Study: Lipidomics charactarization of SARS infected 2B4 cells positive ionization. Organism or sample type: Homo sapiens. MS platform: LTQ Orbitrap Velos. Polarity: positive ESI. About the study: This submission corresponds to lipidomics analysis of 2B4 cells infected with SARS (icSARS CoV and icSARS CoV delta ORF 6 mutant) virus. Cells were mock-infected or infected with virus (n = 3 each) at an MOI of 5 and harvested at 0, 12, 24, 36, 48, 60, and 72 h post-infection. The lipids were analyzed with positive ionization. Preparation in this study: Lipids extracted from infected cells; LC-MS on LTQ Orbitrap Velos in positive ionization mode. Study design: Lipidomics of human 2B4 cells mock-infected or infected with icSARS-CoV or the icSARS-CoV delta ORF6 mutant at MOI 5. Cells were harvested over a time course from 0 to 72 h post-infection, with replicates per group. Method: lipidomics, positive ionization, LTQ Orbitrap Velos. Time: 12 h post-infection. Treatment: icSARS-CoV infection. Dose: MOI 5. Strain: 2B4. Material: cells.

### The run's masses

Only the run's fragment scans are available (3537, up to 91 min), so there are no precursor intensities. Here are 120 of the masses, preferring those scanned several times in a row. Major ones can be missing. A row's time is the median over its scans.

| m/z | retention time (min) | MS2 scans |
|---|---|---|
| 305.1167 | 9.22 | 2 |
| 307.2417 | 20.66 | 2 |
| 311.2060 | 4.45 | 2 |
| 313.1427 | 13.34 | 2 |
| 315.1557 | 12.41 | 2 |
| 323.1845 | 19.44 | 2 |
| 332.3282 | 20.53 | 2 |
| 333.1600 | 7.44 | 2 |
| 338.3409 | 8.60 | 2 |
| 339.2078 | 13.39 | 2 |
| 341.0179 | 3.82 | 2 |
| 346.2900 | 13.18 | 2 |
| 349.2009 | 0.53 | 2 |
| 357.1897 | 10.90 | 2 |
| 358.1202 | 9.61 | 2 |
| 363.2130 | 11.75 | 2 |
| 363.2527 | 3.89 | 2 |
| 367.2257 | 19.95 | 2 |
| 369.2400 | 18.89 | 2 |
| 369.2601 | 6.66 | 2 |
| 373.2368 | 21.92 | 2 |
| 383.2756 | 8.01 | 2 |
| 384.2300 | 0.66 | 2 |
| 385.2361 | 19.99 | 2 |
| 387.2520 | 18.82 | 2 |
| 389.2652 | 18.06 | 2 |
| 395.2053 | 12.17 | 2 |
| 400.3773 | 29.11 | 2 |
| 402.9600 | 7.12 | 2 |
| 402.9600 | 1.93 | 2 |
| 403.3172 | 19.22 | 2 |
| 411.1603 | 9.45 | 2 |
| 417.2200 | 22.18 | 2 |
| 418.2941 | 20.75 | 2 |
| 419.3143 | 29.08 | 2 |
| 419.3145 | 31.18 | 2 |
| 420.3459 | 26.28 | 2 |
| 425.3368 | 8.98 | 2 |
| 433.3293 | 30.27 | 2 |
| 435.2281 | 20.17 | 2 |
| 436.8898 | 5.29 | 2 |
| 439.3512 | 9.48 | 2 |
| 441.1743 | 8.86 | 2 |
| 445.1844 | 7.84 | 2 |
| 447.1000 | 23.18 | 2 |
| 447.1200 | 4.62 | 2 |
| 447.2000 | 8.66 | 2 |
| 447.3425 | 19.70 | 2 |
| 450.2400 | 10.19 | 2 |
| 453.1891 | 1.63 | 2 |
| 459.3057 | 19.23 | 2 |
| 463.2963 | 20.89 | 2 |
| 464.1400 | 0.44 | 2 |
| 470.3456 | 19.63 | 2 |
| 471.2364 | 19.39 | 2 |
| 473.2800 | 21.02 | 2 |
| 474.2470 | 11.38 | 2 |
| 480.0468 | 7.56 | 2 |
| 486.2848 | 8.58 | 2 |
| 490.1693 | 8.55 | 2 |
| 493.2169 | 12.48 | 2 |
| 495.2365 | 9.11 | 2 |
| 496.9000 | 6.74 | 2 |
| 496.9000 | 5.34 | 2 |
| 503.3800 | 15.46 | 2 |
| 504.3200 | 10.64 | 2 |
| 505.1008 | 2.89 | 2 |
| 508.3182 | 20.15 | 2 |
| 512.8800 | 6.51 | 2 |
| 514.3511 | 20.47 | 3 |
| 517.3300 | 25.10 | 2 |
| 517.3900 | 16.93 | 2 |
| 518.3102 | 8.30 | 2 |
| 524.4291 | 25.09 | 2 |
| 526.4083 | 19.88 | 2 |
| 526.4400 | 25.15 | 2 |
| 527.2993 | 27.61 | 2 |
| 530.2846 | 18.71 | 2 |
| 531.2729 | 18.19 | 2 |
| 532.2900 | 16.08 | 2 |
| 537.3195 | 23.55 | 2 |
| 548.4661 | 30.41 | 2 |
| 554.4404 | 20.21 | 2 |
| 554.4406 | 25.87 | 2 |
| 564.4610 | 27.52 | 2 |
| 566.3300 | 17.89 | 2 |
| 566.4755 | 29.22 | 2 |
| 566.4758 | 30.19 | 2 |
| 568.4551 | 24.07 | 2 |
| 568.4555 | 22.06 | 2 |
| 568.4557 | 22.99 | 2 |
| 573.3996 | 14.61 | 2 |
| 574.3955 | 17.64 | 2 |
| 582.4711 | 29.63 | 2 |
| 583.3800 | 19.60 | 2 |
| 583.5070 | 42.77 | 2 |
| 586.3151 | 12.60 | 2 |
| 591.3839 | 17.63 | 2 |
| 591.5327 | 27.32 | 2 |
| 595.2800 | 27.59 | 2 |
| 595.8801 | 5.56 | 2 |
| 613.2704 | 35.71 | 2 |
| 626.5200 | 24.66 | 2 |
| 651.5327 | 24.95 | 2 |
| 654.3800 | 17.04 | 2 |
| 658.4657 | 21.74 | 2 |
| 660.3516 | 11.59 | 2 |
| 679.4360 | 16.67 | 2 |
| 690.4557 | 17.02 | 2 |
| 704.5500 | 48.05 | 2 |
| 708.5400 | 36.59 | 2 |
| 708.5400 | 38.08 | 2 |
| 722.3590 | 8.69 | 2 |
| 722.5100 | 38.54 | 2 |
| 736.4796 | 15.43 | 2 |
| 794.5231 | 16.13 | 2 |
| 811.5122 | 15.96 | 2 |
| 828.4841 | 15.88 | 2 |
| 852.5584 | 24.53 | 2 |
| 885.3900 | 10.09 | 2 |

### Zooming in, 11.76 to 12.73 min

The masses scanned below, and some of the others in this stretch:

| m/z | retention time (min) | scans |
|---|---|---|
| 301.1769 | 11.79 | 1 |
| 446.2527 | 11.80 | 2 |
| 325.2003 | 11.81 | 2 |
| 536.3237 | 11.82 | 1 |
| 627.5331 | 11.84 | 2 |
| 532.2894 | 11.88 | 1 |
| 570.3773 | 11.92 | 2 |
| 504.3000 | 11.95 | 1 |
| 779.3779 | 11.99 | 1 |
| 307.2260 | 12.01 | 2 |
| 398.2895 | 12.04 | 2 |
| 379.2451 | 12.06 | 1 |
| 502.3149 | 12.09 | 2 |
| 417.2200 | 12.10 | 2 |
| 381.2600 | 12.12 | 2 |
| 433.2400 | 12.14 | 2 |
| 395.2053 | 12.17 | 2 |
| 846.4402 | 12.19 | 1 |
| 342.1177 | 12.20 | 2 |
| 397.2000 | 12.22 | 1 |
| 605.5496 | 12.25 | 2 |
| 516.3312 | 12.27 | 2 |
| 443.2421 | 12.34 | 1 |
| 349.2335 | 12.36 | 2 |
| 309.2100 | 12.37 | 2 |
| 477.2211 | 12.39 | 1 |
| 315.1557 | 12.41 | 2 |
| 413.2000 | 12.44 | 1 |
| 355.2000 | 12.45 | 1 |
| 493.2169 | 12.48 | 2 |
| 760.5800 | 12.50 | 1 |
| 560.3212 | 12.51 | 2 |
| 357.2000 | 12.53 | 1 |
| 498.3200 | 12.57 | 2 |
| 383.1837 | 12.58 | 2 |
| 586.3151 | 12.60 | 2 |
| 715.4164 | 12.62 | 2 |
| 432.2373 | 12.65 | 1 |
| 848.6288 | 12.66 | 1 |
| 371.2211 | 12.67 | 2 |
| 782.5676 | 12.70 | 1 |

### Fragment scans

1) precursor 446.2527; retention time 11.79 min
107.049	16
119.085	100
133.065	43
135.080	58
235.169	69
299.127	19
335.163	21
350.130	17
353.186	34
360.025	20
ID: C25H36NO6+; most likely C25H32O6 as [M+NH4]+. No structure assigned. This scan alone may not settle the call.
Fragment ions:
  107.049: C7H7O+
  119.085: C9H11+
  133.065: C9H9O+
  135.080: C9H11O+
  235.169: C15H23O2+
  299.127: C18H19O4+
  335.163: C22H23O3+

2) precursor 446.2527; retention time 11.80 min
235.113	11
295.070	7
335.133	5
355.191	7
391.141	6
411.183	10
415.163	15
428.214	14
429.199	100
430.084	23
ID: Ion formula probably C25H36NO6+. This scan alone may not settle the call. Much of the strong signal is not assigned to this ion.

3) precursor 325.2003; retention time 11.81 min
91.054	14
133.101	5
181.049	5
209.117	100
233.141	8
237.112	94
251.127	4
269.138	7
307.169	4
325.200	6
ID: C18H29O5+; most likely C18H28O5 as [M+H]+. No structure assigned. This scan alone may not settle the call.
Fragment ions:
  91.054: C7H7+
  133.101: C10H13+
  181.049: C9H9O4+
  209.117: C12H17O3+
  237.112: C13H17O4+ (loss of C5H12O)
  269.138: C14H21O5+ (loss of C4H8)
  325.200: C18H29O5+ precursor

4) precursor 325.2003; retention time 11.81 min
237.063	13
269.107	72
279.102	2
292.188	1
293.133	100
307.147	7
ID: Ion formula probably C18H29O5+. This scan alone may not settle the call. Much of the strong signal is not assigned to this ion.

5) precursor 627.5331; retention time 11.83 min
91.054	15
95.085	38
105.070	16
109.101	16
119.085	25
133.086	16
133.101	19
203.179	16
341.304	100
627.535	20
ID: C41H71O4+; most likely C41H72O5 as [M+H-H2O]+. No structure assigned. Likely class: Glycerolipids.
Fragment ions:
  91.054: C7H7+
  95.085: C7H11+
  105.070: C8H9+
  109.101: C8H13+
  119.085: C9H11+
  133.101: C10H13+
  203.179: C15H23+
  341.304: C21H41O3+
  627.535: C41H71O4+ precursor

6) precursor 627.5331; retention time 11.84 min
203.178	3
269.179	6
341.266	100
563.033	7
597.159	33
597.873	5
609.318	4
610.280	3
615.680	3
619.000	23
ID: Ion formula probably C41H71O4+.
Fragment ions:
  341.266: C20H37O4+

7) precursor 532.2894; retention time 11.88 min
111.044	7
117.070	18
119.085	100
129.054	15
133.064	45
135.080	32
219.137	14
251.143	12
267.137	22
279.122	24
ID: Small ions: 119.085 C9H11+, 117.070 C9H9+. Tentative formulas, best first: C29H42NO8+ 0.44. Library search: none.

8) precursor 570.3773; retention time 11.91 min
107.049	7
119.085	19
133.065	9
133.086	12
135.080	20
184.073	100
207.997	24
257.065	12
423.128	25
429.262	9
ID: Small ions: 119.085 C9H11+. No confident formula. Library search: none.

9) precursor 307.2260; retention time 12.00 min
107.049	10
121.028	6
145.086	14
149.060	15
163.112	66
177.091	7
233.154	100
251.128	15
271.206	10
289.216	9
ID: The ion is C19H31O3+.
Fragment ions:
  107.049: C7H7O+
  121.028: C7H5O2+
  145.086: C7H13O3+
  149.060: C9H9O2+
  163.112: C11H15O+
  177.091: C11H13O2+
  233.154: C15H21O2+ (loss of C4H10O)
  271.206: C19H27O+ (loss of 2 H2O)
  289.216: C19H29O2+ (loss of H2O)

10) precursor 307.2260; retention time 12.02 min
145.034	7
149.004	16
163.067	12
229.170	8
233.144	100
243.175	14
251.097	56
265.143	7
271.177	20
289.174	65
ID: The ion is C19H31O3+. This scan alone may not settle the call. Much of the strong signal is not assigned to this ion.

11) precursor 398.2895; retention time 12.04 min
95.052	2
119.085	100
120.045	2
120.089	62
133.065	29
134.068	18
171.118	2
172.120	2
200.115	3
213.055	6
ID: Ion formula probably C22H40NO5+. This scan alone may not settle the call.
Fragment ions:
  119.085: C9H11+
  133.065: C9H9O+

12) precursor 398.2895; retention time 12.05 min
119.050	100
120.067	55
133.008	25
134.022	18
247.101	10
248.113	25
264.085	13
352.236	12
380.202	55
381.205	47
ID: Ion formula probably C22H40NO5+. This scan alone may not settle the call. Much of the strong signal is not assigned to this ion.

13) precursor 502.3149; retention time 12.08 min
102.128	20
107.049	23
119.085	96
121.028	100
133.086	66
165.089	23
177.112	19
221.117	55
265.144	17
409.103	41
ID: Ion formula probably C29H44NO6+.
Fragment ions:
  102.128: C6H16N+
  107.049: C7H7O+
  119.085: C9H11+
  121.028: C7H5O2+
  221.117: C13H17O3+
  265.144: C15H21O4+

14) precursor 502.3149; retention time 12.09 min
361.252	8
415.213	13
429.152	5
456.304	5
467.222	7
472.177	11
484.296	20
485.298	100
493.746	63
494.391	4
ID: Ion formula probably C29H44NO6+. This scan alone may not settle the call. Much of the strong signal is not assigned to this ion.

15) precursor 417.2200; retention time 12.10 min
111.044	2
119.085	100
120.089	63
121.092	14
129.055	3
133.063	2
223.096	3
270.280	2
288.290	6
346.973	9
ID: Small ions: 119.085 C9H11+. Tentative formulas, best first: C23H33N2O3S+ 0.12. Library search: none.

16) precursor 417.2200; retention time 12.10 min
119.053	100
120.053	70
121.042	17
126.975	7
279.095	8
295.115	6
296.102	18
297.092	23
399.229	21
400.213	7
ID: Ion formula probably C23H33N2O3S+. Likely class: Benzene and substituted derivatives.
Fragment ions:
  119.053: C5H11OS+
  121.042: C3H9N2OS+

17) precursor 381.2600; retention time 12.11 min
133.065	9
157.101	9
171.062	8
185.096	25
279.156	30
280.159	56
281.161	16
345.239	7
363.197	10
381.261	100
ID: Losses from the precursor: 2 H2O to 345.239. Small ions: 157.101 C12H13+. No confident formula. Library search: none.

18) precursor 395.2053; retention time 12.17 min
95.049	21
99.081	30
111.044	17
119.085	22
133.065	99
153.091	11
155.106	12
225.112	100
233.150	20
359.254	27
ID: Small ions: 119.085 C9H11+. No confident formula. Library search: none.

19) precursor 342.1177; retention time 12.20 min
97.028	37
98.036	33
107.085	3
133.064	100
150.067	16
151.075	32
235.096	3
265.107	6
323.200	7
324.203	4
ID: Tentative formulas, best first: C15H20NO8+ 0.48. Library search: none.

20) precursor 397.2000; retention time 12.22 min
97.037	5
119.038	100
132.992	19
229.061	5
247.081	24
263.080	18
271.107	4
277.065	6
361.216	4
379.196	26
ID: Ion formula probably C22H26FN4O2+. This scan alone may not settle the call.
Fragment ions:
  263.080: C16H11N2O2+

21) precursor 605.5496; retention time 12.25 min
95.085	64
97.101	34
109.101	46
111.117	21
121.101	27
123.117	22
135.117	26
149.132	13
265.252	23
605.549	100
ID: The ion is C39H73O4+. Likely class: Glycerolipids.
Fragment ions:
  95.085: C7H11+
  97.101: C7H13+
  109.101: C8H13+
  111.117: C8H15+
  121.101: C9H13+
  123.117: C9H15+
  135.117: C10H15+
  149.132: C11H17+
  265.252: C18H33O+
  605.549: C39H73O4+ precursor

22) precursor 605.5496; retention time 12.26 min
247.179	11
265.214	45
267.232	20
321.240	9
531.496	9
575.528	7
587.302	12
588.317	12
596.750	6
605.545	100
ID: C39H73O4+; most likely C39H74O5 as [M+H-H2O]+. No structure assigned. Likely class: Glycerolipids. This scan alone may not settle the call.
Fragment ions:
  265.214: C17H29O2+
  267.232: C17H31O2+
  321.240: C20H33O3+
  605.545: C39H73O4+ precursor

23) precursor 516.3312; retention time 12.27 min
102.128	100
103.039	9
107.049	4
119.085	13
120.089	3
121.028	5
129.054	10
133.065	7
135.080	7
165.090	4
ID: Small ions: 119.085 C9H11+, 103.039 C4H7O3+, 102.128 C6H16N+. No confident formula. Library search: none.

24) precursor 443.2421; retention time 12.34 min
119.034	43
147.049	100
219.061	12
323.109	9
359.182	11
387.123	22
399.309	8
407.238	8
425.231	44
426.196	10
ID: Ion formula probably C26H35O6+. This scan alone may not settle the call. Much of the strong signal is not assigned to this ion.

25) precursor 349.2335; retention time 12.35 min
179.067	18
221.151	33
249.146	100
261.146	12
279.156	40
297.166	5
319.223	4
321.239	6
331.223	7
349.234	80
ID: Tentative formulas, best first: C16H33N2O6+ 0.38; C19H34NaO4+ 0.21. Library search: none.

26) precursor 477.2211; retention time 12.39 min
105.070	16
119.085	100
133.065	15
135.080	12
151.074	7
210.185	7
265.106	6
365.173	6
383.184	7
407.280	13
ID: Small ions: 119.085 C9H11+, 105.070 C8H9+. No confident formula. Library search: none.

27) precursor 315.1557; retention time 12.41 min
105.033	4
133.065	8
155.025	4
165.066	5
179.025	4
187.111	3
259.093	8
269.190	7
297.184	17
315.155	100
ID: Losses from the precursor: C4H8 to 259.093. No confident formula. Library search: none.

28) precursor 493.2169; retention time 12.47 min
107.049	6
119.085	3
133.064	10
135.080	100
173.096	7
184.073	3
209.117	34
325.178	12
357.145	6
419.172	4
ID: Ion formula probably C27H34NaO7+. Another ion of the same compound would help confirm this.
Fragment ions:
  107.049: C7H7O+
  133.064: C9H9O+
  135.080: C9H11O+
  173.096: C12H13O+
  209.117: C12H17O3+

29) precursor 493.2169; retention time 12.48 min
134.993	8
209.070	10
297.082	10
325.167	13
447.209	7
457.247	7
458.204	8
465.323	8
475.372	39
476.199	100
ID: Ion formula probably C27H34NaO7+. Another ion of the same compound would help confirm this. Much of the strong signal is not assigned to this ion.

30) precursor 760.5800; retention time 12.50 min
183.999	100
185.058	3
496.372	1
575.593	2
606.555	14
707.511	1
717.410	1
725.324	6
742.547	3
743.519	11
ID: A weak lead: PC 34:1, C42H83NO8P, [M]+.
Fragment ions:
  183.999: C3H7NO6P+
  606.555: C35H77NO4P+

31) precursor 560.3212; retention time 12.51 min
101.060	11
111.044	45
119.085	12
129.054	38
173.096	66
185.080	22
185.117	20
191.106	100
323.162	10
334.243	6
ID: C31H46NO8+; most likely C31H42O8 as [M+NH4]+. No structure assigned. Likely class: Benzene and substituted derivatives.
Fragment ions:
  101.060: C5H9O2+
  111.044: C6H7O2+
  119.085: C9H11+
  129.054: C6H9O3+
  173.096: C12H13O+
  185.080: C9H13O4+
  185.117: C10H17O3+
  191.106: C12H15O2+
  323.162: C21H23O3+

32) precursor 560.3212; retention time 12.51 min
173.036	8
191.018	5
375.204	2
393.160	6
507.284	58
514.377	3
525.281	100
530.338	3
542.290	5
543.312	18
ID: Ion formula probably C31H46NO8+. This scan alone may not settle the call.
Fragment ions:
  191.018: C6H7O7+
  507.284: C27H41NO8+•
  525.281: C31H41O7+ (loss of H2O + NH3)

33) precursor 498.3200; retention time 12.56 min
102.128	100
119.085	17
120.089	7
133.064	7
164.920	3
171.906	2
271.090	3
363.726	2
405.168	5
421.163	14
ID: Small ions: 119.085 C9H11+, 102.128 C6H16N+. No confident formula. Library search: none.

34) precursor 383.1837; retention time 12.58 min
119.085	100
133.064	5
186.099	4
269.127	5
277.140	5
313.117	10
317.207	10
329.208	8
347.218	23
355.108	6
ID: Ion formula probably C23H27O5+. This scan alone may not settle the call.
Fragment ions:
  119.085: C9H11+
  133.064: C9H9O+

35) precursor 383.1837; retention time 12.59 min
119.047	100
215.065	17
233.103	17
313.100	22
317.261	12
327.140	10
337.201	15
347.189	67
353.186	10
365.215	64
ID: Ion formula probably C23H27O5+. This scan alone may not settle the call. Much of the strong signal is not assigned to this ion.

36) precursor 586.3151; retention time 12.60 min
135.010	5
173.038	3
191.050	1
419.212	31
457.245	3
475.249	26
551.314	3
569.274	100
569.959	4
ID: The ion is C36H44NO6+. This scan alone may not settle the call.

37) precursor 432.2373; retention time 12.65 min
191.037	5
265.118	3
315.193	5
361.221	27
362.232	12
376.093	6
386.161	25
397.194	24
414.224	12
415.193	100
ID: Ion formula probably C24H34NO6+. This scan alone may not settle the call. Much of the strong signal is not assigned to this ion.

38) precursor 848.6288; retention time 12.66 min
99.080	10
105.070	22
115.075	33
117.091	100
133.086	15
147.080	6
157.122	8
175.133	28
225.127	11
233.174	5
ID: [M+NH4]+ of C42H86O15, probably CC(O)COC(C)COC(C)COC(C)COC(C)COC(C)COC(C)COC(C)COC(C)COC(C)COC(C)COC(C)COC(C)COC(C)CO. Likely class: Organooxygen compounds.
Candidates for C42H86O15 [M+NH4]+, with the chance of each:
  CC(O)COC(C)COC(C)COC(C)COC(C)COC(C)COC(C)COC(C)COC(C)COC(C)COC(C)COC(C)COC(C)COC(C)CO: 72%
  OCCCOCCCOCCCOCCCOCCCOCCCOCCCOCCCOCCCOCCCOCCCOCCCOCCCOCCCO: 5%
  none of these: 23%
Fragment ions:
  99.080: C6H11O+
  105.070: C8H9+
  115.075: C6H11O2+
  117.091: C6H13O2+
  133.086: C6H13O3+
  147.080: C10H11O+
  157.122: C9H17O2+
  175.133: C9H19O3+
  225.127: C16H17O+
  233.174: C12H25O4+

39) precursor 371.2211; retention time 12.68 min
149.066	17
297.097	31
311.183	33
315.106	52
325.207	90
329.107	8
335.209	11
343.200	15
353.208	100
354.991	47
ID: Ion formula probably C23H31O4+. Much of the strong signal is not assigned to this ion.

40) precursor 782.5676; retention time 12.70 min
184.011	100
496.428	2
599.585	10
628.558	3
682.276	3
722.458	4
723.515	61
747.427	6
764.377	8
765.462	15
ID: Ion formula probably C44H81NO8P+. This scan alone may not settle the call. Much of the strong signal is not assigned to this ion.

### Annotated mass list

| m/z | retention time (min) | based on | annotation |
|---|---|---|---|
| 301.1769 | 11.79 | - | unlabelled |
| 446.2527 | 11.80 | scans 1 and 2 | probably C25H32O6 [M+NH4]+ |
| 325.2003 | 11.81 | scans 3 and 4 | probably C18H28O5 [M+H]+ |
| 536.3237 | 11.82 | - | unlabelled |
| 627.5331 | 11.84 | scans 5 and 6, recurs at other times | probably C41H72O5 [M+H-H2O]+ (perhaps background, or a peak's tail) |
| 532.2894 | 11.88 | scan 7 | unlabelled |
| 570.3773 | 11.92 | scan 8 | unlabelled |
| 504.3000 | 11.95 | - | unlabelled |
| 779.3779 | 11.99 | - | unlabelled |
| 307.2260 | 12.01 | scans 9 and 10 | C19H31O3+ |
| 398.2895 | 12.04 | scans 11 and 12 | tentatively C22H40NO5+ |
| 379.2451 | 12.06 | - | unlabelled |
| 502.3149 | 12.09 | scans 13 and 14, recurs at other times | tentatively C29H44NO6+ (perhaps background, or a peak's tail) |
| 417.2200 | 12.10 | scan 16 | tentatively C23H33N2O3S+ |
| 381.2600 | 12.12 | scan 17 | unlabelled |
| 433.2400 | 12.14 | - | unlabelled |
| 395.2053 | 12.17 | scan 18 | unlabelled |
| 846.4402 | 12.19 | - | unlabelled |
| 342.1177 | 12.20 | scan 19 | unlabelled |
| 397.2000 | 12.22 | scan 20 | tentatively C22H26FN4O2+ |
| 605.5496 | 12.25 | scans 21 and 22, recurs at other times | probably C39H74O5 [M+H-H2O]+ (perhaps background, or a peak's tail) |
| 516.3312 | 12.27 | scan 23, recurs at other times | unlabelled (perhaps background, or a peak's tail) |
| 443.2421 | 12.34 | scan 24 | tentatively C26H35O6+ (the spectrum may be mixed) |
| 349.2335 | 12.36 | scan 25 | unlabelled |
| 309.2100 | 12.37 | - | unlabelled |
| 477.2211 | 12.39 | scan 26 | unlabelled |
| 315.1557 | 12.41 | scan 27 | unlabelled |
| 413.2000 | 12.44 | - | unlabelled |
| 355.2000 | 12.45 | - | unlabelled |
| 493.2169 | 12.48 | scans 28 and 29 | tentatively C27H34NaO7+ |
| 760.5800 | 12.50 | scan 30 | tentatively PC 34:1, C42H83NO8P [M]+ |
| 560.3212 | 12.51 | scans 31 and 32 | probably C31H42O8 [M+NH4]+ |
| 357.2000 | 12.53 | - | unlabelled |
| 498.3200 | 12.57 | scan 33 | unlabelled |
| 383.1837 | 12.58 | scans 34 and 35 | tentatively C23H27O5+ |
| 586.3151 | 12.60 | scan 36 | probably C36H44NO6+ |
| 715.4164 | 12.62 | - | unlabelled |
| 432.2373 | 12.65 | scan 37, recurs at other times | tentatively C24H34NO6+ (the spectrum may be mixed) (perhaps background, or a peak's tail) |
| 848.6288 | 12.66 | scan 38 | likely CC(O)COC(C)COC(C)COC(C)COC(C)COC(C)COC(C)COC(C)COC(C)COC(C)COC(C)COC(C)COC(C)COC(C)CO, C42H86O15 [M+NH4]+, usually a lab contaminant |
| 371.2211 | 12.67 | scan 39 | tentatively C23H31O4+ (the spectrum may be mixed) |
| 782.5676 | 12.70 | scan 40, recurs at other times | tentatively C44H81NO8P+ (the spectrum may be mixed) (perhaps background, or a peak's tail) |